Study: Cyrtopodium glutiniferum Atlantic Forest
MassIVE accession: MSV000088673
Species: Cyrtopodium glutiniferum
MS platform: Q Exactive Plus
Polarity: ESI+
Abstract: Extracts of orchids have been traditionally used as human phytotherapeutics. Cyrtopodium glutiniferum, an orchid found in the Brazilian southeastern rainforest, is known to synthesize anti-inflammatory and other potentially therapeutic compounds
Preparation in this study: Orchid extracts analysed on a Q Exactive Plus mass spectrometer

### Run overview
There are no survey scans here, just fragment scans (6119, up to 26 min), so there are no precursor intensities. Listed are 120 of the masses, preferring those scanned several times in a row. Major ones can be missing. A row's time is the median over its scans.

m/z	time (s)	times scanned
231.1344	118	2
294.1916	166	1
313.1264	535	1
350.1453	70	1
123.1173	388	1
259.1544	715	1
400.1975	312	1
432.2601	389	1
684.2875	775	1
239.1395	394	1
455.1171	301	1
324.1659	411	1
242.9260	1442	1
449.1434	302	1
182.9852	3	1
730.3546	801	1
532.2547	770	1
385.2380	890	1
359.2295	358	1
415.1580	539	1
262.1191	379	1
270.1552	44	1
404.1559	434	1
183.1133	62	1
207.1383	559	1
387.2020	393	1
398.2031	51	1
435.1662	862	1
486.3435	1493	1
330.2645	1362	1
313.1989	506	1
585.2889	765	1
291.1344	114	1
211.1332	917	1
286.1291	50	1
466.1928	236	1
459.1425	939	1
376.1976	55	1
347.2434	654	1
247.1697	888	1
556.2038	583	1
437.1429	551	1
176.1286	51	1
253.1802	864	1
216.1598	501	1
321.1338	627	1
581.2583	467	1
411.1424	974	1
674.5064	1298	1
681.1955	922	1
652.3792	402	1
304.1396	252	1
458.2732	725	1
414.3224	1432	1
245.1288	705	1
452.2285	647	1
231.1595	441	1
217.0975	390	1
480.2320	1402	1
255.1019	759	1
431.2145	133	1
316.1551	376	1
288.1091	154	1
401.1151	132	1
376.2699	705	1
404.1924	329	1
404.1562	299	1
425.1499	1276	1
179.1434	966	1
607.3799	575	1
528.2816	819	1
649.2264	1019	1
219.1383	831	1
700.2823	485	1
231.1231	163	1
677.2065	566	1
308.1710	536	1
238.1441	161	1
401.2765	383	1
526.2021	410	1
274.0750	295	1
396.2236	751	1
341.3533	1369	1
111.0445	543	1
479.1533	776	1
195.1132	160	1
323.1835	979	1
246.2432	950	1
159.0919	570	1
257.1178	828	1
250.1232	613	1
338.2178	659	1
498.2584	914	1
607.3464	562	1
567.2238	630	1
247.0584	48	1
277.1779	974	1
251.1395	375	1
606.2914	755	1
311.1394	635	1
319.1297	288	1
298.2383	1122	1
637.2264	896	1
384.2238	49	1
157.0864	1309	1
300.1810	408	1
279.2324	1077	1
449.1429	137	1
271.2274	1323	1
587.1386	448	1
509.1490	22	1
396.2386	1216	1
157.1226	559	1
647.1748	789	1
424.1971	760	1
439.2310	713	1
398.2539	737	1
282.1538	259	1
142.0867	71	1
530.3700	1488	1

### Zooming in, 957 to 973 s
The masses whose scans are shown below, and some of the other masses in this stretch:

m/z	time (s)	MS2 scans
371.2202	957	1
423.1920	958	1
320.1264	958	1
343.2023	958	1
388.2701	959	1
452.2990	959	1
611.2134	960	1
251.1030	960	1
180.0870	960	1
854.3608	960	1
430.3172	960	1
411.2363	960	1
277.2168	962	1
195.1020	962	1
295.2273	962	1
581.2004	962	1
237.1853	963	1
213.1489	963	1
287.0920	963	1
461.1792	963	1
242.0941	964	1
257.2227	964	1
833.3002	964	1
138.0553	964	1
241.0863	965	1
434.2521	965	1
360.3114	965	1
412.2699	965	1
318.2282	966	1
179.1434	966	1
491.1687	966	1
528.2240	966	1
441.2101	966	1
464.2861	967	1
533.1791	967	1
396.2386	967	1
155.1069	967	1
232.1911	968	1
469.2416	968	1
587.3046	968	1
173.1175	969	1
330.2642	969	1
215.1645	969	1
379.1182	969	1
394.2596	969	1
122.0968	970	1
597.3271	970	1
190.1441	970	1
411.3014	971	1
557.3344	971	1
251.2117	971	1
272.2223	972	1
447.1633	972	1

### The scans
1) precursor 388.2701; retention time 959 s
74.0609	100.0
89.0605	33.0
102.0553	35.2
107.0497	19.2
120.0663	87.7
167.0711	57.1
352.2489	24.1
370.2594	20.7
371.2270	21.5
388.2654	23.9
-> Likely formula C20H37NO6 ([M+H]+, ion C20H38NO6+). Confidence 0.96.
Peak assignments: 74.0609: C3H8NO+ | 89.0605: C4H9O2+ | 102.0553: C4H8NO2+ | 107.0497: C7H7O+ | 120.0663: C4H10NO3+ | 167.0711: C9H11O3+

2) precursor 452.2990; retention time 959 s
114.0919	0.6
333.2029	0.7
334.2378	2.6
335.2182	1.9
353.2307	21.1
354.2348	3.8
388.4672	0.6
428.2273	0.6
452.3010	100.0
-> Likely formula C23H43NO6 ([M+Na]+, ion C23H43NNaO6+). Confidence 0.80.
Peak assignments: 334.2378: C18H33NNaO3+ | 353.2307: C18H34NaO5+ | 452.3010: C23H43NNaO6+ precursor

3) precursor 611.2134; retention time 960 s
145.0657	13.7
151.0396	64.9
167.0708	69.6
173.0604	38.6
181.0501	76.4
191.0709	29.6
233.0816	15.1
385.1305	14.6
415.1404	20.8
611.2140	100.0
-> Ion formula C32H35O12+; adduct and structure open. Confidence 0.95. Class: Furanoid lignans.
Peak assignments: 145.0657: C10H9O+ | 151.0396: C8H7O3+ | 167.0708: C9H11O3+ | 173.0604: C11H9O2+ | 181.0501: C9H9O4+ | 191.0709: C11H11O3+ | 233.0816: C13H13O4+ | 385.1305: C21H21O7+ | 415.1404: C22H23O8+ | 611.2140: C32H35O12+ precursor

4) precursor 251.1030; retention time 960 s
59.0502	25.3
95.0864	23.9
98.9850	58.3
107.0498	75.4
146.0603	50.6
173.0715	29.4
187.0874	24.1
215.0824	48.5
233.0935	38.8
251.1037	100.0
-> Ion formula C12H15N2O4+; adduct and structure open. Confidence 0.98.
Peak assignments: 59.0502: C3H7O+ | 95.0864: C7H11+ | 107.0498: C7H7O+ | 146.0603: C9H8NO+ | 173.0715: C10H9N2O+ | 187.0874: C11H11N2O+ | 215.0824: C12H11N2O2+ | 233.0935: C12H13N2O3+ | 251.1037: C12H15N2O4+ precursor

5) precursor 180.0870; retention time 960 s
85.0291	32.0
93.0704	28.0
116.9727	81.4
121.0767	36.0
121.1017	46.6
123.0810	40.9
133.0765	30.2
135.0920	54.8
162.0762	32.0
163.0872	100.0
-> Likely formula C6H13NO5 ([M+H]+, ion C6H14NO5+). Much of the strong signal is not assigned to this ion.

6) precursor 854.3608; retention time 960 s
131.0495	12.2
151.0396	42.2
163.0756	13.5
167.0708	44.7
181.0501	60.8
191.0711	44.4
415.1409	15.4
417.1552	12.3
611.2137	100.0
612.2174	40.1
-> Likely formula C44H52O16 ([M+NH4]+, ion C44H56NO16+). Confidence 0.82. Class: Furanoid lignans.
Peak assignments: 131.0495: C9H7O+ | 151.0396: C8H7O3+ | 163.0756: C10H11O2+ | 167.0708: C9H11O3+ | 181.0501: C9H9O4+ | 191.0711: C11H11O3+ | 415.1409: C22H23O8+

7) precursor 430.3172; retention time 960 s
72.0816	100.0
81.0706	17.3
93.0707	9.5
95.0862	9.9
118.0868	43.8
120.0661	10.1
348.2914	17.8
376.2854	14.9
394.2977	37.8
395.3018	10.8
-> Elutes with scan 2, and together they fit one molecule, C23H43NO6, as [M+Na]+ there and [M+H]+ here. The ion is then C23H44NO6+.
Peak assignments: 72.0816: C4H10N+ | 81.0706: C6H9+ | 93.0707: C7H9+ | 95.0862: C7H11+ | 118.0868: C5H12NO2+ | 120.0661: C4H10NO3+ | 348.2914: C22H38NO2+ | 394.2977: C23H40NO4+

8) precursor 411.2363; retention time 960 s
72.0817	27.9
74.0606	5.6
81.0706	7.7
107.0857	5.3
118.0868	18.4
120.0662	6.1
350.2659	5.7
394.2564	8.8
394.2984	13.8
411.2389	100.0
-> Small ions: 120.0662 C4H10NO3+, 118.0868 C5H12NO2+, 107.0857 C8H11+, 81.0706 C6H9+, 74.0606 C3H8NO+, 72.0817 C4H10N+.

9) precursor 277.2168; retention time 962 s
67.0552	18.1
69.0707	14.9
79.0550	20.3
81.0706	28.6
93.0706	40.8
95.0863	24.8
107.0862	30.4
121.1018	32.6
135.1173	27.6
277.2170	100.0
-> Ion formula C18H29O2+; adduct and structure open. Confidence 1.00.
Peak assignments: 67.0552: C5H7+ | 69.0707: C5H9+ | 79.0550: C6H7+ | 81.0706: C6H9+ | 93.0706: C7H9+ | 95.0863: C7H11+ | 107.0862: C8H11+ | 121.1018: C9H13+ | 135.1173: C10H15+ | 277.2170: C18H29O2+ precursor

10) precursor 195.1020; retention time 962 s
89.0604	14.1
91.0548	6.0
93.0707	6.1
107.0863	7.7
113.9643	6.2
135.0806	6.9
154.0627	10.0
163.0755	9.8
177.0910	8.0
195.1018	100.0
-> [M+H]+ of C11H14O3; probably Methoxyeugenol, C=CCc1cc(OC)c(O)c(OC)c1 or a near isomer. Confidence 0.70.
Peak assignments: 91.0548: C7H7+ | 93.0707: C7H9+ | 107.0863: C8H11+ | 135.0806: C9H11O+ | 154.0627: C8H10O3+• | 163.0755: C10H11O2+ | 177.0910: C11H13O2+ | 195.1018: C11H15O3+ precursor
Candidates for C11H14O3 [M+H]+, with the chance of each: Methoxyeugenol, C=CCc1cc(OC)c(O)c(OC)c1 (0.17) | none of these (0.83)

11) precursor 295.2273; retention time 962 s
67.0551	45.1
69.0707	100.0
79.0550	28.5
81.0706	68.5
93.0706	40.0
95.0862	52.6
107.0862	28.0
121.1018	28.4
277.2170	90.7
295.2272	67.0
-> Ion formula C18H31O3+; adduct and structure open. Confidence 1.00.
Peak assignments: 67.0551: C5H7+ | 69.0707: C5H9+ | 79.0550: C6H7+ | 81.0706: C6H9+ | 93.0706: C7H9+ | 95.0862: C7H11+ | 107.0862: C8H11+ | 121.1018: C9H13+ | 277.2170: C18H29O2+ | 295.2272: C18H31O3+ precursor

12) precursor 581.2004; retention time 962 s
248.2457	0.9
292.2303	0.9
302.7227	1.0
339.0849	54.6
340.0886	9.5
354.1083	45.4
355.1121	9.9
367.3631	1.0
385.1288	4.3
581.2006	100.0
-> Likely formula C29H34O11 ([M+Na]+, ion C29H34NaO11+). Confidence 0.96.
Peak assignments: 339.0849: C17H16NaO6+ | 354.1083: C18H19NaO6+• | 385.1288: C19H22NaO7+ | 581.2006: C29H34NaO11+ precursor

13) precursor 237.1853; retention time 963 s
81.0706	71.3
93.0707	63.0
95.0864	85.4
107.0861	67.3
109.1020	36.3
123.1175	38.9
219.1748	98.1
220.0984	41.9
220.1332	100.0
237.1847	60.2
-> Likely formula C15H24O2 ([M+H]+, ion C15H25O2+). Confidence 0.84.
Peak assignments: 81.0706: C6H9+ | 93.0707: C7H9+ | 95.0864: C7H11+ | 107.0861: C8H11+ | 109.1020: C8H13+ | 123.1175: C9H15+ | 219.1748: C15H23O+ | 237.1847: C15H25O2+ precursor

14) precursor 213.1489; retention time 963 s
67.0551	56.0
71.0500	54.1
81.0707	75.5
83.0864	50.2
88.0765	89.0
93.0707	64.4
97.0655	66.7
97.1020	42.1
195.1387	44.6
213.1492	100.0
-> Precursor loses H2O to 195.1387. Small ions: 97.1020 C7H13+, 97.0655 C6H9O+, 93.0707 C7H9+, 83.0864 C6H11+, 81.0707 C6H9+, 71.0500 C4H7O+.

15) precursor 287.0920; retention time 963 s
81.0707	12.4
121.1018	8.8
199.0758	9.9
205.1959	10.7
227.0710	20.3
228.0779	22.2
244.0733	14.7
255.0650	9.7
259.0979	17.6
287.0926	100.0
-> Likely formula C16H14O5 ([M+H]+, ion C16H15O5+). Confidence 0.88.
Peak assignments: 81.0707: C6H9+ | 199.0758: C13H11O2+ | 227.0710: C14H11O3+ | 259.0979: C15H15O4+ | 287.0926: C16H15O5+ precursor

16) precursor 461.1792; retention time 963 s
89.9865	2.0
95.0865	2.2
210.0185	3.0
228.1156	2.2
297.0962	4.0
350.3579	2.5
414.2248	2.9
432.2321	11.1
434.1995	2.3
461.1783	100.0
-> Tentative composition C22H30NaO9+. A better scan would help confirm this.

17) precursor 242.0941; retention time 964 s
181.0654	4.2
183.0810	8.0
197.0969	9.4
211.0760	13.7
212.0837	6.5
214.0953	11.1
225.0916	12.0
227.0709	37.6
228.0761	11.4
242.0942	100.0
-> Precursor loses CH2O to 212.0837.

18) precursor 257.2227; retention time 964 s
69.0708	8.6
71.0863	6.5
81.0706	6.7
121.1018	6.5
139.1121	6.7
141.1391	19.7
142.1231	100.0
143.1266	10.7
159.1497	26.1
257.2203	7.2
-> Likely formula C14H28N2O2 ([M+H]+, ion C14H29N2O2+). Confidence 0.82.
Peak assignments: 69.0708: C5H9+ | 71.0863: C5H11+ | 81.0706: C6H9+ | 121.1018: C9H13+ | 139.1121: C9H15O+ | 141.1391: C8H17N2+ | 142.1231: C8H16NO+ | 159.1497: C8H19N2O+
Candidates for C14H28N2O2 [M+H]+, with the chance of each: N-[2-(hexanoylamino)ethyl]hexanamide, CCCCCC(=O)NCCNC(=O)CCCCC (0.41) | none of these (0.59)

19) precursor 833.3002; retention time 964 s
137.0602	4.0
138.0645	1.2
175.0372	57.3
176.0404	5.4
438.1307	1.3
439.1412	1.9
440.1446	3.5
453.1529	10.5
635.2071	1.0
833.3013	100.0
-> Likely formula C42H50O16 ([M+Na]+, ion C42H50NaO16+). Confidence 0.83.
Peak assignments: 137.0602: C8H9O2+ | 175.0372: C8H8NaO3+ | 833.3013: C42H50NaO16+ precursor
Candidates for C42H50O16 [M+Na]+, with the chance of each: COc1cc(C(O)C(CO)Oc2c(OC)cc(C3OCC4C(c5cc(OC)c(OC(CO)C(O)c6ccc(O)c(OC)c6)c(OC)c5)OCC34)cc2OC)ccc1O (0.22) | COc1cc(C(O)C(CO)Oc2ccc(C(O)C(CO)Oc3c(OC)cc(C4OCC5C(c6cc(OC)c(O)c(OC)c6)OCC45)cc3OC)cc2OC)ccc1O (0.06) | COc1cc(C(O)C(CO)Oc2c(OC)cc(C(O)C(CO)Oc3c(OC)cc(C4Oc5c(OC)cc(C=CCO)cc5C4CO)cc3OC)cc2OC)ccc1O (0.05) | COc1cc(C(O)C(CO)Oc2c(OC)cc(C3OCC4C(c5cc(OC)c(OC(CO)C(O)c6cccc(O)c6OC)c(OC)c5)OCC34)cc2OC)ccc1O (0.04) | none of these (0.63)

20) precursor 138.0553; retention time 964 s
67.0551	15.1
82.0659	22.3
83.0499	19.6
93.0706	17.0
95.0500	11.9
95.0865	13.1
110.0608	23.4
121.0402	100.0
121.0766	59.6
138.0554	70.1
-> Tentative composition C7H8NO2+. Much of the strong signal is not assigned to this ion.

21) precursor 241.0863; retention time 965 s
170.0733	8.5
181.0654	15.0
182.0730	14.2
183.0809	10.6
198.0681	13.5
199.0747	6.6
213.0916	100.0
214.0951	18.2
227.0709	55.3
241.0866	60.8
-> Ion formula C15H13O3+; adduct and structure open. Confidence 1.00.
Peak assignments: 181.0654: C13H9O+ | 182.0730: C13H10O+• | 183.0809: C13H11O+ | 198.0681: C13H10O2+• | 213.0916: C14H13O2+ | 227.0709: C14H11O3+ | 241.0866: C15H13O3+ precursor

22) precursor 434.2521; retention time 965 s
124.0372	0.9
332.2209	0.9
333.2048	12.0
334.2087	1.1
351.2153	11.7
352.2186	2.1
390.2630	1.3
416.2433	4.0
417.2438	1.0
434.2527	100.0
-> Likely formula C22H37NO6 ([M+Na]+, ion C22H37NNaO6+). Confidence 0.76.
Peak assignments: 124.0372: C4H7NNaO2+ | 332.2209: C18H31NNaO3+ | 333.2048: C18H30NaO4+ | 351.2153: C18H32NaO5+ | 390.2630: C21H37NNaO4+ | 416.2433: C22H35NNaO5+ | 434.2527: C22H37NNaO6+ precursor
Candidates for C22H37NO6 [M+Na]+, with the chance of each: O=C(O)CCCCCCCCCCCCCCC(=O)CC(=O)NC1CCOC1=O (in silico) (0.09) | CCCCCCC(=O)CCCCCCC=CC(O)C1OC(=O)C(NC(C)=O)C1O (0.04) | none of these (0.87)

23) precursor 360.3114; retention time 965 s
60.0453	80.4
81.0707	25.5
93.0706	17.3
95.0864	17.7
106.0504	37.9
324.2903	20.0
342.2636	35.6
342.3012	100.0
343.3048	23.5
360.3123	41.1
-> Likely formula C20H41NO4 ([M+H]+, ion C20H42NO4+). Confidence 0.93.
Peak assignments: 60.0453: C2H6NO+ | 81.0707: C6H9+ | 93.0706: C7H9+ | 95.0864: C7H11+ | 106.0504: C3H8NO3+ | 342.3012: C20H40NO3+ | 360.3123: C20H42NO4+ precursor

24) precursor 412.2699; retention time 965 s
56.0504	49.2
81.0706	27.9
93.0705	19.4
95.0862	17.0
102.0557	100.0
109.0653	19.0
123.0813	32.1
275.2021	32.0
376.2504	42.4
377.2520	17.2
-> Elutes with scan 22, and together they fit one molecule, C22H37NO6, as [M+Na]+ there and [M+H]+ here. So this ion is probably C22H38NO6+.
Peak assignments: 56.0504: C3H6N+ | 81.0706: C6H9+ | 93.0705: C7H9+ | 95.0862: C7H11+ | 102.0557: C4H8NO2+ | 109.0653: C7H9O+ | 123.0813: C8H11O+ | 275.2021: C18H27O2+ | 376.2504: C22H34NO4+

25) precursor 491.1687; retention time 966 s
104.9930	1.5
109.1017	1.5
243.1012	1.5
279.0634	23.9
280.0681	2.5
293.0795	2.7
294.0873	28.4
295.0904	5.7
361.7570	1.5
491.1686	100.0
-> Likely formula C26H28O8 ([M+Na]+, ion C26H28NaO8+). Confidence 0.85.
Peak assignments: 109.1017: C8H13+ | 243.1012: C13H16NaO3+ | 279.0634: C15H12NaO4+ | 293.0795: C16H14NaO4+ | 294.0873: C16H15NaO4+• | 491.1686: C26H28NaO8+ precursor
Candidates for C26H28O8 [M+Na]+, with the chance of each: COc1cc(C(O)C(CO)Oc2c(OC)cc3c(c2OC)-c2ccc(O)cc2CC3)ccc1O (in silico) (0.14) | none of these (0.86)

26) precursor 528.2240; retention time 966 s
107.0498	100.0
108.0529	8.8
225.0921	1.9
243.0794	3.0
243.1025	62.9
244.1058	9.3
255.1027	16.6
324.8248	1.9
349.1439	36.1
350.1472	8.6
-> Likely formula C28H30O9 ([M+NH4]+, ion C28H34NO9+). Confidence 0.97.
Peak assignments: 107.0498: C7H7O+ | 243.1025: C15H15O3+ | 255.1027: C16H15O3+

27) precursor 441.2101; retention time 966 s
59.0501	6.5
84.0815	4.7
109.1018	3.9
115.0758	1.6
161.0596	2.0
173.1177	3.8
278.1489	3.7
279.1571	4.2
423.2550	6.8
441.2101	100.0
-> Precursor loses C6H10O5 to 279.1571. Small ions: 173.1177 C9H17O3+, 115.0758 C6H11O2+, 109.1018 C8H13+, 84.0815 C5H10N+. Possible markers: 84.0815 (lysine or pipecolate immonium).

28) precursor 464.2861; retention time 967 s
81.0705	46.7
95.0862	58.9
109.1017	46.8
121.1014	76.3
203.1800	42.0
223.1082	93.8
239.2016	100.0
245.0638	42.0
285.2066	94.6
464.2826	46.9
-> Likely formula C22H38O9 ([M+NH4]+, ion C22H42NO9+). This ion alone may not settle the call. Confidence 0.84.
Peak assignments: 81.0705: C6H9+ | 95.0862: C7H11+ | 109.1017: C8H13+ | 121.1014: C9H13+ | 203.1800: C15H23+ | 239.2016: C15H27O2+ | 464.2826: C22H42NO9+ precursor

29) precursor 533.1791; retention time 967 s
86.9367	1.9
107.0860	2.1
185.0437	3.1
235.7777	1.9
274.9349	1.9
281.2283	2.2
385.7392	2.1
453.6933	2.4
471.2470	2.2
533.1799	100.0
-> Elutes with scan 26, and together they fit one molecule, C28H30O9, as [M+NH4]+ there and [M+Na]+ here. That would make the ion C28H30NaO9+.

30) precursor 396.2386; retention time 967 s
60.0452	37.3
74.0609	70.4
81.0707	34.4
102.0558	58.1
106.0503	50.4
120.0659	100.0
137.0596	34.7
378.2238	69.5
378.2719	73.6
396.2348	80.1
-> Tentative composition C21H34NO6+. This ion alone may not settle the call. Confidence 0.74.
Peak assignments: 60.0452: C2H6NO+ | 74.0609: C3H8NO+ | 81.0707: C6H9+ | 102.0558: C4H8NO2+ | 106.0503: C3H8NO3+ | 120.0659: C4H10NO3+ | 137.0596: C8H9O2+

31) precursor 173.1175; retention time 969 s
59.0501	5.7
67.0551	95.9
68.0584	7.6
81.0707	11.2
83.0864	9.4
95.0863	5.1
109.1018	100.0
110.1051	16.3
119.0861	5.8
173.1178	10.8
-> Ion formula C9H17O3+; adduct and structure open. Confidence 1.00.
Peak assignments: 59.0501: C3H7O+ | 67.0551: C5H7+ | 81.0707: C6H9+ | 83.0864: C6H11+ | 95.0863: C7H11+ | 109.1018: C8H13+ | 119.0861: C9H11+ | 173.1178: C9H17O3+ precursor

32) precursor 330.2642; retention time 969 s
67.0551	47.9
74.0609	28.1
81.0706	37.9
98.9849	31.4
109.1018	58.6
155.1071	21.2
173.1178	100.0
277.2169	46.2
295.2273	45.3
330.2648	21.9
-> Ion formula C18H36NO4+; adduct and structure open. Confidence 1.00.
Peak assignments: 67.0551: C5H7+ | 81.0706: C6H9+ | 109.1018: C8H13+ | 155.1071: C9H15O2+ | 173.1178: C9H17O3+ | 277.2169: C18H29O2+ | 330.2648: C18H36NO4+ precursor

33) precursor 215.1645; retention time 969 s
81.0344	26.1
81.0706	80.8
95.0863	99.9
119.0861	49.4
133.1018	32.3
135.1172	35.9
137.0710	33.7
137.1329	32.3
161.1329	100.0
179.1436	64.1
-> Likely formula C12H22O3 ([M+H]+, ion C12H23O3+). Confidence 0.83.
Peak assignments: 81.0344: C5H5O+ | 81.0706: C6H9+ | 95.0863: C7H11+ | 119.0861: C9H11+ | 133.1018: C10H13+ | 135.1172: C10H15+ | 137.1329: C10H17+ | 161.1329: C12H17+ | 179.1436: C12H19O+

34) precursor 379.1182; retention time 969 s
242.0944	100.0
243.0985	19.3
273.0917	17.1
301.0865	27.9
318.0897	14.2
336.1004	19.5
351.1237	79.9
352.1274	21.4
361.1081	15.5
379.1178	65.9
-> Likely formula C22H18O6 ([M+H]+, ion C22H19O6+). Confidence 0.99.
Peak assignments: 242.0944: C15H14O3+• | 273.0917: C19H13O2+ | 318.0897: C20H14O4+• | 336.1004: C20H16O5+• | 351.1237: C21H19O5+ | 361.1081: C22H17O5+ | 379.1178: C22H19O6+ precursor

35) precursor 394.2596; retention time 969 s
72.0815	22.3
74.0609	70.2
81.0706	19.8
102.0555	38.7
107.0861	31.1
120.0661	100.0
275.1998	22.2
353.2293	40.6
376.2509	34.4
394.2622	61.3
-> Ion formula C22H36NO5+; adduct and structure open. Confidence 0.99.
Peak assignments: 72.0815: C4H10N+ | 74.0609: C3H8NO+ | 81.0706: C6H9+ | 102.0555: C4H8NO2+ | 107.0861: C8H11+ | 120.0661: C4H10NO3+ | 376.2509: C22H34NO4+ | 394.2622: C22H36NO5+ precursor

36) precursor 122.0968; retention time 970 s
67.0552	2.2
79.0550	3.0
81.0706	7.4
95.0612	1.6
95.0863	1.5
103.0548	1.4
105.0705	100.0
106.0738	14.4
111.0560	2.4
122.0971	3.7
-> Ion formula C8H12N+; adduct and structure open. Confidence 1.00. Class: Benzene and substituted derivatives.
Peak assignments: 81.0706: C6H9+ | 105.0705: C8H9+ | 122.0971: C8H12N+ precursor

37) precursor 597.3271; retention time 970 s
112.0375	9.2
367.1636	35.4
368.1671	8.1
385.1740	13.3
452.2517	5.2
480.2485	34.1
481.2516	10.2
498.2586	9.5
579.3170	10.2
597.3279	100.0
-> Likely formula C30H46N4O7 ([M+Na]+, ion C30H46N4NaO7+). Confidence 0.97.
Peak assignments: 112.0375: C3H7NNaO2+ | 367.1636: C16H23N4O6+ | 385.1740: C16H25N4O7+ | 452.2517: C21H37N2NaO7+• | 480.2485: C25H35N3NaO5+ | 579.3170: C30H44N4NaO6+ | 597.3279: C30H46N4NaO7+ precursor

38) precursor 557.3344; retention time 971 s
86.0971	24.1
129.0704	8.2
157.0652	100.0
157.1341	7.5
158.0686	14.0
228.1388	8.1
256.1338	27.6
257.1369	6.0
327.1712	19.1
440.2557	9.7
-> Likely formula C30H44N4O6 ([M+H]+, ion C30H45N4O6+). Confidence 0.95. Class: Carboxylic acids and derivatives.
Peak assignments: 86.0971: C5H12N+ | 129.0704: C10H9+ | 157.0652: C11H9O+ | 157.1341: C8H17N2O+ | 228.1388: C15H18NO+ | 256.1338: C16H18NO2+ | 327.1712: C19H23N2O3+ | 440.2557: C25H34N3O4+

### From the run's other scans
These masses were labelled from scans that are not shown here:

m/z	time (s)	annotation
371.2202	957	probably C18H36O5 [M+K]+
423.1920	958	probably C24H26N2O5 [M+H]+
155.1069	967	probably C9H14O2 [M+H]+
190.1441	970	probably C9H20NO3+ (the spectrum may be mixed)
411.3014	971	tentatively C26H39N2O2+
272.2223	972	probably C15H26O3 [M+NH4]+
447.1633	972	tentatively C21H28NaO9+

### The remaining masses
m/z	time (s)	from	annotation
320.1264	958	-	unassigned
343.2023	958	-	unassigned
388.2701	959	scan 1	probably C20H37NO6 [M+H]+
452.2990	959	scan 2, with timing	probably [M+Na]+ of the molecule that gives 430.3172 (C23H43NO6)
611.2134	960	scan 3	C32H35O12+
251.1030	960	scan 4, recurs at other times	C12H15N2O4+ (perhaps background, or a peak's tail)
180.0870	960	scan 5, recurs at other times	probably C6H13NO5 [M+H]+ (the spectrum may be mixed) (perhaps background, or a peak's tail)
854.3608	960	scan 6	probably C44H52O16 [M+NH4]+
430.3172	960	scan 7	probably C23H43NO6 [M+H]+
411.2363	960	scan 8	unassigned
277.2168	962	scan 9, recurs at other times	C18H29O2+ (perhaps background, or a peak's tail)
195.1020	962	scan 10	likely Methoxyeugenol or an isomer, C11H14O3 [M+H]+
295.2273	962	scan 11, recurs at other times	C18H31O3+ (perhaps background, or a peak's tail)
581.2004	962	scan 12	probably C29H34O11 [M+Na]+
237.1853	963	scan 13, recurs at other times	probably C15H24O2 [M+H]+ (perhaps background, or a peak's tail)
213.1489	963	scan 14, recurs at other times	unassigned (perhaps background, or a peak's tail)
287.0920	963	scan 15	probably C16H14O5 [M+H]+
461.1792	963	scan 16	tentatively C22H30NaO9+
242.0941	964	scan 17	unassigned
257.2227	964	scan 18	probably C14H28N2O2 [M+H]+
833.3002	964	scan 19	probably C42H50O16 [M+Na]+
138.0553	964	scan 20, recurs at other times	tentatively C7H8NO2+ (the spectrum may be mixed) (perhaps background, or a peak's tail)
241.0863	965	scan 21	C15H13O3+
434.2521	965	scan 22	probably C22H37NO6 [M+Na]+
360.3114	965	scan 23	probably C20H41NO4 [M+H]+
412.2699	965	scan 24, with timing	probably [M+H]+ of the molecule that gives 434.2521 (C22H37NO6)
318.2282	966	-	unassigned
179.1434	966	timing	probably [M+H-2H2O]+ of the molecule that gives 215.1645 (C12H22O3)
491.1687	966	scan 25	probably C26H28O8 [M+Na]+
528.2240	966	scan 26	probably C28H30O9 [M+NH4]+
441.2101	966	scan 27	unassigned
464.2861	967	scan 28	probably C22H38O9 [M+NH4]+
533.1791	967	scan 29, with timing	probably [M+Na]+ of the molecule that gives 528.2240 (C28H30O9)
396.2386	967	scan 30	tentatively C21H34NO6+
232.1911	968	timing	probably [M+NH4]+ of the molecule that gives 215.1645 (C12H22O3)
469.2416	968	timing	probably [M+Na]+ of the molecule that gives 464.2861 (C22H38O9)
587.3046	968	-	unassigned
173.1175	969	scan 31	C9H17O3+
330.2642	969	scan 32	C18H36NO4+
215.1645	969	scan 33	probably C12H22O3 [M+H]+
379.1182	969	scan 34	probably C22H18O6 [M+H]+
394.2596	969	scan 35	C22H36NO5+
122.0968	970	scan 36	C8H12N+
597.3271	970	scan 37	probably C30H46N4O7 [M+Na]+
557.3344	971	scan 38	probably C30H44N4O6 [M+H]+
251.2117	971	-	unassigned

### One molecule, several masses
- At 960 s, 2 masses probably come from one molecule, C23H43NO6: 430.3172 [M+H]+ and 452.2990 [M+Na]+.
- At 965 s, 2 masses probably come from one molecule, C22H37NO6: 434.2521 [M+Na]+ and 412.2699 [M+H]+.
- At 966 s, 2 masses probably come from one molecule, C28H30O9: 528.2240 [M+NH4]+ and 533.1791 [M+Na]+.
- At 967 s, 2 masses probably come from one molecule, C22H38O9: 464.2861 [M+NH4]+ and 469.2416 [M+Na]+.
- At 969 s, 3 masses probably come from one molecule, C12H22O3: 215.1645 [M+H]+, 232.1911 [M+NH4]+ and 179.1434 [M+H-2H2O]+.